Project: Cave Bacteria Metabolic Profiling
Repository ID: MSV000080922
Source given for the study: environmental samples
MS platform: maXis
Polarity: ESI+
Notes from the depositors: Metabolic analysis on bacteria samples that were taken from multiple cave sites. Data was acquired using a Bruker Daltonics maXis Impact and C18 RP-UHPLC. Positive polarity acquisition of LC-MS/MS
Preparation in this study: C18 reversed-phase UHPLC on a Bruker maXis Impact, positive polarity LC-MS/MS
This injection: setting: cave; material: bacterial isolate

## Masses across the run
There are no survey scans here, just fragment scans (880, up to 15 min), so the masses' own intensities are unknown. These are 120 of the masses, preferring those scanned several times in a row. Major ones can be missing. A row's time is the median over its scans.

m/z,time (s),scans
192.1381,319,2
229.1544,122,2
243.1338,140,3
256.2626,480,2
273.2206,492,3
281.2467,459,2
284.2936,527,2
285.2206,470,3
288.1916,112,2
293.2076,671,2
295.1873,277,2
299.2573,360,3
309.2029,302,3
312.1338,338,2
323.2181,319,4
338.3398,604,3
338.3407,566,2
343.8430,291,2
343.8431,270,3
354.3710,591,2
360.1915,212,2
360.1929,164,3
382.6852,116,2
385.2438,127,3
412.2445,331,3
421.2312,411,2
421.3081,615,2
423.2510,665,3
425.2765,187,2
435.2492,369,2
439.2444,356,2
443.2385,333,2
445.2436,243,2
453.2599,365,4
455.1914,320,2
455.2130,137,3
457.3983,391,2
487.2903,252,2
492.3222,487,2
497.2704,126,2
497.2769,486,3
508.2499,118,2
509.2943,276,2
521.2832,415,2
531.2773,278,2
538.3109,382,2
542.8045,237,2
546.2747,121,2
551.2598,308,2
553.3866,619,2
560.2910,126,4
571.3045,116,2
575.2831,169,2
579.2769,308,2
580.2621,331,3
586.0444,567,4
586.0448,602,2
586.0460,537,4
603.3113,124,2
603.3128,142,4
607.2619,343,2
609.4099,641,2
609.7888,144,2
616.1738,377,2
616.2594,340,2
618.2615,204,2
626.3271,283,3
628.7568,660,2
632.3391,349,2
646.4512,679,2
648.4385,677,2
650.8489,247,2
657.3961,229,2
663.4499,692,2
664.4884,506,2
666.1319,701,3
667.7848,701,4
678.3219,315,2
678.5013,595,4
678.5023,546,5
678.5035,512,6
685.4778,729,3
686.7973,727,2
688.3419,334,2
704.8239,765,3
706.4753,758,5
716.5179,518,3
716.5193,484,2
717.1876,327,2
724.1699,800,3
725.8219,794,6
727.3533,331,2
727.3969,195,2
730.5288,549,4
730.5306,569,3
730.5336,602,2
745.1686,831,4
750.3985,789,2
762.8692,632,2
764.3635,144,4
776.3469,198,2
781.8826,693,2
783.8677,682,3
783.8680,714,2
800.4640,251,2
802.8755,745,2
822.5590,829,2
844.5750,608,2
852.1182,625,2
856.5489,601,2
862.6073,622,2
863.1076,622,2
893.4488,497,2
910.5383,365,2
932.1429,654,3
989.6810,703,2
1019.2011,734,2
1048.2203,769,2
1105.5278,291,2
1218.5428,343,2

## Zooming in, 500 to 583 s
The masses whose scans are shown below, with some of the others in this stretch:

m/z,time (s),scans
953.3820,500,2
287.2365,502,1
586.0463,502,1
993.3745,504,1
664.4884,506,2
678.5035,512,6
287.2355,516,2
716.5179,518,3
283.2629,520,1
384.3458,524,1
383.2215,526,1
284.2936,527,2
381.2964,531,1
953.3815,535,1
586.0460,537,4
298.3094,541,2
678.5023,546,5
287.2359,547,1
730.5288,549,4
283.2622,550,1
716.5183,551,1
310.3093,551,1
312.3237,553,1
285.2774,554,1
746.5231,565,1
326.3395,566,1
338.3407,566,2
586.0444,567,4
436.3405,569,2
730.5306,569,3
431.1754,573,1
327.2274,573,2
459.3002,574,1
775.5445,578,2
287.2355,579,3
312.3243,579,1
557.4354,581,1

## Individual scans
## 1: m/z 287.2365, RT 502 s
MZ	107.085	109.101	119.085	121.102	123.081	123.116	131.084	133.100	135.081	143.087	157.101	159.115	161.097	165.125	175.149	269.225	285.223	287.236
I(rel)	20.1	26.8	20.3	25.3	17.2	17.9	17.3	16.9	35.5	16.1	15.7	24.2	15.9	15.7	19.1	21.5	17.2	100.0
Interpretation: Ion formula probably C20H31O+. Confidence 0.80.
Fragment ions: m/z 287.236 precursor; m/z 269.225 C20H29+ (H2O lost); m/z 175.149 C13H19+ (C7H12O lost); m/z 161.097 C11H13O+ (C9H18 lost); m/z 157.101 C12H13+ (C8H18O lost); m/z 143.087 C11H11+ (C9H20O lost); m/z 135.081 C9H11O+ (C11H20 lost); m/z 133.100 C10H13+ (C10H18O lost); m/z 131.084 C10H11+ (C10H20O lost); m/z 123.116 C9H15+ (C11H16O lost); m/z 123.081 C8H11O+ (C12H20 lost); m/z 121.102 C9H13+ (C11H18O lost); m/z 119.085 C9H11+ (C11H20O lost); m/z 109.101 C8H13+ (C12H18O lost); m/z 107.085 C8H11+ (C12H20O lost)

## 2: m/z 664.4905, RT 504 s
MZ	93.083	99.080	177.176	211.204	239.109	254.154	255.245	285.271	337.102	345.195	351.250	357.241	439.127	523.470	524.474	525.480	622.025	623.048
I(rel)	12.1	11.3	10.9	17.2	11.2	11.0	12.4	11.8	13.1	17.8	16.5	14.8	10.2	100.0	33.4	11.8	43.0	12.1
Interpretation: phosphatidylethanolamine; PE 30:0; C35H70NO8P; [M+H]+. Sum composition; the individual chains are not resolved.
Fragment ions: m/z 523.470 C33H63O4+ (C2H8NO4P lost); m/z 351.250 C21H35O4+; m/z 239.109 C16H15O2+; m/z 211.204 C14H27O+; m/z 99.080 C6H11O+

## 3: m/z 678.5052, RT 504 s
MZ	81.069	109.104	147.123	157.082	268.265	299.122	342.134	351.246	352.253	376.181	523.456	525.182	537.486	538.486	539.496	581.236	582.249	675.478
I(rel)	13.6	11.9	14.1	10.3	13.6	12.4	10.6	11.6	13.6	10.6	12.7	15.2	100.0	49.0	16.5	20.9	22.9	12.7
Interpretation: phosphatidylethanolamine; PE 31:0; C36H72NO8P; [M+H]+.
Fragment ions: m/z 537.486 C34H65O4+ (C2H8NO4P lost); m/z 268.265 C17H34NO+; m/z 81.069 C6H9+

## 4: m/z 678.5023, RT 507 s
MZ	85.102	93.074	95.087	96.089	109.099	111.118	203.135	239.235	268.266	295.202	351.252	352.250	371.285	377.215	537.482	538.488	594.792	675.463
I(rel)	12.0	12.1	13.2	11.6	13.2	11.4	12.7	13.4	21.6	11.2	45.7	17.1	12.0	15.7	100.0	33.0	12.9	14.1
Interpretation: Ion formula probably C36H73NO8P+. Confidence 0.75.
Fragment ions: m/z 352.250 C20H34NO4+; m/z 351.252 C21H35O4+; m/z 268.266 C17H34NO+; m/z 239.235 C16H31O+; m/z 111.118 C8H15+; m/z 95.087 C7H11+; m/z 85.102 C6H13+

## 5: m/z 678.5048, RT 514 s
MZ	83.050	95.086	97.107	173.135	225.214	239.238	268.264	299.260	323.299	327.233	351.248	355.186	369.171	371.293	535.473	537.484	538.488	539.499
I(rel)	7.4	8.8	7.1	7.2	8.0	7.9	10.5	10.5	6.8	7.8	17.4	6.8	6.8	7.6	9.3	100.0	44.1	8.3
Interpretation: PE 31:0, C36H72NO8P, [M+H]+; phosphatidylethanolamine by its class-specific fragments.
Fragment ions: m/z 537.484 C34H65O4+ (C2H8NO4P lost); m/z 535.473 C34H63O4+; m/z 371.293 C25H39O2+; m/z 299.260 C18H35O3+; m/z 268.264 C17H34NO+; m/z 239.238 C16H31O+; m/z 95.086 C7H11+; m/z 83.050 C5H7O+

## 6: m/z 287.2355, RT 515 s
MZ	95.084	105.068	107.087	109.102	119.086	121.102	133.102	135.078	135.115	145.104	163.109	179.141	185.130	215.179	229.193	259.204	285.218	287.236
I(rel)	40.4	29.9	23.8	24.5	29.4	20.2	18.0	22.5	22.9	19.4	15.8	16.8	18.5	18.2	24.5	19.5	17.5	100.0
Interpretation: The ion is C20H31O+. Confidence 0.99.
Fragment ions: m/z 287.236 precursor; m/z 259.204 C18H27O+ (C2H4 lost); m/z 229.193 C17H25+ (C3H6O lost); m/z 215.179 C16H23+ (C4H8O lost); m/z 135.115 C10H15+ (C10H16O lost); m/z 133.102 C10H13+ (C10H18O lost); m/z 121.102 C9H13+ (C11H18O lost); m/z 119.086 C9H11+ (C11H20O lost); m/z 109.102 C8H13+ (C12H18O lost); m/z 107.087 C8H11+ (C12H20O lost); m/z 95.084 C7H11+ (C13H20O lost)

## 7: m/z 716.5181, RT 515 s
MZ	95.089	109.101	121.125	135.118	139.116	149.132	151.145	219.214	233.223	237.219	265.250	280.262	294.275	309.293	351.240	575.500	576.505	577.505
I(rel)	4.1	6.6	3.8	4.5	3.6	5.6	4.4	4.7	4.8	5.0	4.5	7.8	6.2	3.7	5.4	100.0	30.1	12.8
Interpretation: Fragments are those of a phosphatidylethanolamine. Mass fits PE 34:2, C39H74NO8P, as [M+H]+.
Fragment ions: m/z 280.262 C18H34NO+; m/z 265.250 C18H33O+; m/z 149.132 C11H17+; m/z 135.118 C10H15+; m/z 109.101 C8H13+

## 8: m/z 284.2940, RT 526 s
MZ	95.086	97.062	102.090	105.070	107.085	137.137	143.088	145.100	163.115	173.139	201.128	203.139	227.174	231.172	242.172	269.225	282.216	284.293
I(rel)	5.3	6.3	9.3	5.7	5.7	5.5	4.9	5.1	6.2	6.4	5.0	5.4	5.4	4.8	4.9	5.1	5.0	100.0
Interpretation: Ion formula probably C18H38NO+.

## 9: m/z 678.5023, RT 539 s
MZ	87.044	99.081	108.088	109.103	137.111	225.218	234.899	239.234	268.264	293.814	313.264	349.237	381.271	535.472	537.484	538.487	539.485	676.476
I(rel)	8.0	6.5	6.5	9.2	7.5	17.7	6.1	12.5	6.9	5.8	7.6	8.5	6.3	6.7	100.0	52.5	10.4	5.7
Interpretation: Likely formula C36H72NO8P ([M+H]+, ion C36H73NO8P+). Confidence 0.84.
Fragment ions: m/z 538.487 C33H64NO4+ (C3H9O4P lost); m/z 535.472 C34H63O4+; m/z 349.237 C21H33O4+; m/z 268.264 C17H34NO+; m/z 109.103 C8H13+; m/z 99.081 C6H11O+; m/z 87.044 C4H7O2+

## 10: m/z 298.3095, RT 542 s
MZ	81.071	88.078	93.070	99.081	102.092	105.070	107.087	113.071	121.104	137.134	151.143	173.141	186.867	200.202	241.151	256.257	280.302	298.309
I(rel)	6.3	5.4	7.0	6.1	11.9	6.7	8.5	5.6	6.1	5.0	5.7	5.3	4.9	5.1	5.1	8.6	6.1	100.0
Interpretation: Ion formula probably C19H40NO+.

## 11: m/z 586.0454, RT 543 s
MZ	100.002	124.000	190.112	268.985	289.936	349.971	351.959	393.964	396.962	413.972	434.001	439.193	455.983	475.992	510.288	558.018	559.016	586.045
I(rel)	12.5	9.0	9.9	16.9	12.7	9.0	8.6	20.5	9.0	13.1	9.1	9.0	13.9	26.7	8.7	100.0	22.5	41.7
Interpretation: Mass differences fit C2H4 to 558.018. Low-mass fragments fit 100.002 C3H2NO3+.

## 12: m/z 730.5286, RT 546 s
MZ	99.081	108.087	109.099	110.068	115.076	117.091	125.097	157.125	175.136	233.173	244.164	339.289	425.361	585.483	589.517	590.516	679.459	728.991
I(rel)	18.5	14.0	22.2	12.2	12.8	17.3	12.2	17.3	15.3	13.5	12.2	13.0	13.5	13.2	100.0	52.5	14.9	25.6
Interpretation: Ion formula probably C40H77NO8P+.
Fragment ions: m/z 590.516 C37H68NO4+ (C3H9O4P lost); m/z 589.517 C38H69O4+ (C2H8NO4P lost); m/z 425.361 C26H49O4+; m/z 339.289 C21H39O3+; m/z 233.173 C12H25O4+; m/z 125.097 C8H13O+; m/z 117.091 C6H13O2+; m/z 115.076 C6H11O2+; m/z 99.081 C6H11O+

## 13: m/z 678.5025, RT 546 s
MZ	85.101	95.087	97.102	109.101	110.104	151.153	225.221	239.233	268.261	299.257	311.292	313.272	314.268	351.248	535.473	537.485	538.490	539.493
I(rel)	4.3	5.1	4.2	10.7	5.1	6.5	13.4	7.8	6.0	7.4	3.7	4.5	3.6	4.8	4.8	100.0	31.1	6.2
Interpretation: Ion formula probably C36H73NO8P+. Confidence 0.86. Class: Glycerophospholipids.
Fragment ions: m/z 537.485 C34H65O4+ (C2H8NO4P lost); m/z 535.473 C34H63O4+; m/z 313.272 C19H37O3+; m/z 299.257 C18H35O3+; m/z 268.261 C17H34NO+; m/z 225.221 C15H29O+; m/z 109.101 C8H13+; m/z 97.102 C7H13+; m/z 95.087 C7H11+; m/z 85.101 C6H13+

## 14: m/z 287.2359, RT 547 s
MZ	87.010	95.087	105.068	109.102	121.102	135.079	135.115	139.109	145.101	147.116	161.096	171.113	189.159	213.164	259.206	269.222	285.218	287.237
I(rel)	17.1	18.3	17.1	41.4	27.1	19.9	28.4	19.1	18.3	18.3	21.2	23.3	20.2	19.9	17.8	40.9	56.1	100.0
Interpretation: Ion formula probably C20H31O+.

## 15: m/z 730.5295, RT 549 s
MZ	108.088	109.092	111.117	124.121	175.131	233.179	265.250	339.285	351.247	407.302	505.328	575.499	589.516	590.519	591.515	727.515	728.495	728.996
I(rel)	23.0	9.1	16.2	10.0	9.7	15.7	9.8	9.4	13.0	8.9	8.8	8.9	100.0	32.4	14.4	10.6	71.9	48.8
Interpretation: Ion formula probably C40H77NO8P+. A better scan would help confirm this.

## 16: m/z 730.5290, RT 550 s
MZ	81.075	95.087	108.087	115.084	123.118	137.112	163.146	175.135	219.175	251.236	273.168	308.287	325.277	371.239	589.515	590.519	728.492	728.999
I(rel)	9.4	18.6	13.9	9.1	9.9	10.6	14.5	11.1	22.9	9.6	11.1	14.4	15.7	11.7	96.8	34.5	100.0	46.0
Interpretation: The ion is C40H77NO8P+. Confidence 0.92. Class: Glycerophospholipids. A better scan would help confirm this.
Fragment ions: m/z 589.515 C38H69O4+ (C2H8NO4P lost); m/z 273.168 C14H25O5+; m/z 251.236 C17H31O+; m/z 219.175 C15H23O+; m/z 175.135 C9H19O3+; m/z 123.118 C9H15+; m/z 95.087 C7H11+

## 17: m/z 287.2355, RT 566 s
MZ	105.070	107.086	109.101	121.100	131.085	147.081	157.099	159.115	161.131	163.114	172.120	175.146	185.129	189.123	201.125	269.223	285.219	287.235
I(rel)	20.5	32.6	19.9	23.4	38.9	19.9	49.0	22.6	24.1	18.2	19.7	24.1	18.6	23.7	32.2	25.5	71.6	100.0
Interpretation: The ion is C20H31O+.

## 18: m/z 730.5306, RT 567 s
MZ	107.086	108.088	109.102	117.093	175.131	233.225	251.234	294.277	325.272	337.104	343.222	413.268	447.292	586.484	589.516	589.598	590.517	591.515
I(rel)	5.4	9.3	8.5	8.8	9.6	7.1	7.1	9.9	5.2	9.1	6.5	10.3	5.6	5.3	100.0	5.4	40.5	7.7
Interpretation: Ion formula probably C40H77NO8P+.
Fragment ions: m/z 589.516 C38H69O4+ (C2H8NO4P lost); m/z 586.484 C37H64NO4+; m/z 413.268 C19H42O7P+; m/z 325.272 C20H37O3+; m/z 294.277 C19H36NO+; m/z 251.234 C17H31O+; m/z 233.225 C17H29+; m/z 175.131 C9H19O3+; m/z 117.093 C6H13O2+; m/z 109.102 C8H13+; m/z 107.086 C8H11+

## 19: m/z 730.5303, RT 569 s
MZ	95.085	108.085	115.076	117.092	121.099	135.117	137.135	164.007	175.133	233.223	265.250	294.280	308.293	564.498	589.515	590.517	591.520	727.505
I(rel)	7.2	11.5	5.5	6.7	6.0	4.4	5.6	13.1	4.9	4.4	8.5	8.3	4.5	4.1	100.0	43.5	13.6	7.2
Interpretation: Ion formula probably C40H77NO8P+.
Fragment ions: m/z 564.498 C35H66NO4+ (C5H11O4P lost); m/z 308.293 C20H38NO+; m/z 294.280 C19H36NO+; m/z 265.250 C18H33O+; m/z 175.133 C9H19O3+; m/z 135.117 C10H15+; m/z 117.092 C6H13O2+; m/z 115.076 C6H11O2+; m/z 95.085 C7H11+

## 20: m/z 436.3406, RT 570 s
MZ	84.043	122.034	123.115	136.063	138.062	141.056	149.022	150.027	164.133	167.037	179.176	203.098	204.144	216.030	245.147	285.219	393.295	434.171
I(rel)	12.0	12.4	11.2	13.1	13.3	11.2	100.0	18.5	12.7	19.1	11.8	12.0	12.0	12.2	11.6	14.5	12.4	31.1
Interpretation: Ion formula probably C26H46NO4+. Some main peaks are unassigned, so the spectrum may be mixed.

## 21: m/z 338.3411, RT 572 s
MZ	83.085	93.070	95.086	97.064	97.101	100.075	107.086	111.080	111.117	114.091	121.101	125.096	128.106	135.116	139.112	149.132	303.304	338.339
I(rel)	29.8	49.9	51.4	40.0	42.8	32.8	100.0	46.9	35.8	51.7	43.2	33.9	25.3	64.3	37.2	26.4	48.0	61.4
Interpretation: Likely formula C22H43NO ([M+H]+, ion C22H44NO+). Confidence 0.96. Class: Fatty Acyls.
Fragment ions: m/z 338.339 precursor; m/z 303.304 C22H39+ (H2O + NH3 lost); m/z 149.132 C11H17+; m/z 139.112 C9H15O+ (C13H29N lost); m/z 135.116 C10H15+; m/z 128.106 C7H14NO+; m/z 125.096 C8H13O+; m/z 121.101 C9H13+; m/z 114.091 C6H12NO+; m/z 111.117 C8H15+; m/z 111.080 C7H11O+; m/z 107.086 C8H11+; m/z 100.075 C5H10NO+; m/z 97.101 C7H13+; m/z 97.064 C6H9O+; m/z 95.086 C7H11+; m/z 93.070 C7H9+; m/z 83.085 C6H11+

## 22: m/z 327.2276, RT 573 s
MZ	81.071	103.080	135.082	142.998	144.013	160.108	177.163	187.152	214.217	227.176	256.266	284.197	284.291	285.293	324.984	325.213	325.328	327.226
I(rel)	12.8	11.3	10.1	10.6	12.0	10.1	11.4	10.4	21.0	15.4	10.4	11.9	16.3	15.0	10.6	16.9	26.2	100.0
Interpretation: Ion formula probably C20H32NaO2+. This ion alone may not settle the call.

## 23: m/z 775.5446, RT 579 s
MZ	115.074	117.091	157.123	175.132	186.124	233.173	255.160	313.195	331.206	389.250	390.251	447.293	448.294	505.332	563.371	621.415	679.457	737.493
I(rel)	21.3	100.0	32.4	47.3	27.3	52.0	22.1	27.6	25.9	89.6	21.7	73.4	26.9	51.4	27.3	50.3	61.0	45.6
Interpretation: Ion formula probably C42H80O10P+. A better scan would help confirm this. Confidence 0.73.
Fragment ions: m/z 679.457 C35H68O10P+ (C7H12 lost); m/z 621.415 C32H62O9P+ (C10H18O lost); m/z 563.371 C29H56O8P+; m/z 255.160 C14H23O4+; m/z 233.173 C12H25O4+; m/z 175.132 C9H19O3+; m/z 157.123 C9H17O2+; m/z 117.091 C6H13O2+; m/z 115.074 C6H11O2+

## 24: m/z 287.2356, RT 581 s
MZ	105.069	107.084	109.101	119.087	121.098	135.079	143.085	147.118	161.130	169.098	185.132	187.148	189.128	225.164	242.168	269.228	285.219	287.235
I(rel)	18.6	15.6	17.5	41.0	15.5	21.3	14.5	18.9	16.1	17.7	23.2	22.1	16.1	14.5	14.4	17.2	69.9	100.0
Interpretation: The ion is C20H31O+. Confidence 1.00.
Fragment ions: m/z 287.235 precursor; m/z 269.228 C20H29+ (H2O lost); m/z 225.164 C17H21+; m/z 189.128 C13H17O+ (C7H14 lost); m/z 187.148 C14H19+ (C6H12O lost); m/z 185.132 C14H17+ (C6H14O lost); m/z 147.118 C11H15+ (C9H16O lost); m/z 143.085 C11H11+ (C9H20O lost); m/z 135.079 C9H11O+ (C11H20 lost); m/z 119.087 C9H11+ (C11H20O lost); m/z 109.101 C8H13+ (C12H18O lost); m/z 105.069 C8H9+ (C12H22O lost)

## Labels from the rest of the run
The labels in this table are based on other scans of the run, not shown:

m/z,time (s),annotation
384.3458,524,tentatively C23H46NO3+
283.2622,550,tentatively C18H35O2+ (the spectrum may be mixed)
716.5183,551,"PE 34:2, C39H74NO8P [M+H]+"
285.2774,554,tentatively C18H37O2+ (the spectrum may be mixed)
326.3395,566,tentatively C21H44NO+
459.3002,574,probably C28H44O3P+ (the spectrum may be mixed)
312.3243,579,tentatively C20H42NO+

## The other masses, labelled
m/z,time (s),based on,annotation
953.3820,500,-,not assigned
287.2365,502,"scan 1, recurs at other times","tentatively C20H31O+ (perhaps background, or a peak's tail)"
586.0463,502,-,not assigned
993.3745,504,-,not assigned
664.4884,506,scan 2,"PE 30:0, C35H70NO8P [M+H]+"
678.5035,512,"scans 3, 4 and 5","PE 31:0, C36H72NO8P [M+H]+"
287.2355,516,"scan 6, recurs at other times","C20H31O+ (perhaps background, or a peak's tail)"
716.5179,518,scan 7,"PE 34:2, C39H74NO8P [M+H]+"
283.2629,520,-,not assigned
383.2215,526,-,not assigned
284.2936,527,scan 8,tentatively C18H38NO+
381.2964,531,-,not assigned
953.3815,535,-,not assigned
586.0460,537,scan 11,not assigned
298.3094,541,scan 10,tentatively C19H40NO+
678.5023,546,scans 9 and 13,probably C36H72NO8P [M+H]+
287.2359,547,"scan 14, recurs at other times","tentatively C20H31O+ (perhaps background, or a peak's tail)"
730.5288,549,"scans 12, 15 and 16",tentatively C40H77NO8P+
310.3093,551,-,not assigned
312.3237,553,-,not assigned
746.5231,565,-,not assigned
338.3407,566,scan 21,probably C22H43NO [M+H]+
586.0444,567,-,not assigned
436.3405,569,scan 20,tentatively C26H46NO4+ (the spectrum may be mixed)
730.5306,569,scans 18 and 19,tentatively C40H77NO8P+
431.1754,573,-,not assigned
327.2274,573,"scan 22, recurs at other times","tentatively C20H32NaO2+ (perhaps background, or a peak's tail)"
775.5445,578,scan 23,tentatively C42H80O10P+
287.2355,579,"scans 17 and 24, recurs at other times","probably C20H31O+ (perhaps background, or a peak's tail)"
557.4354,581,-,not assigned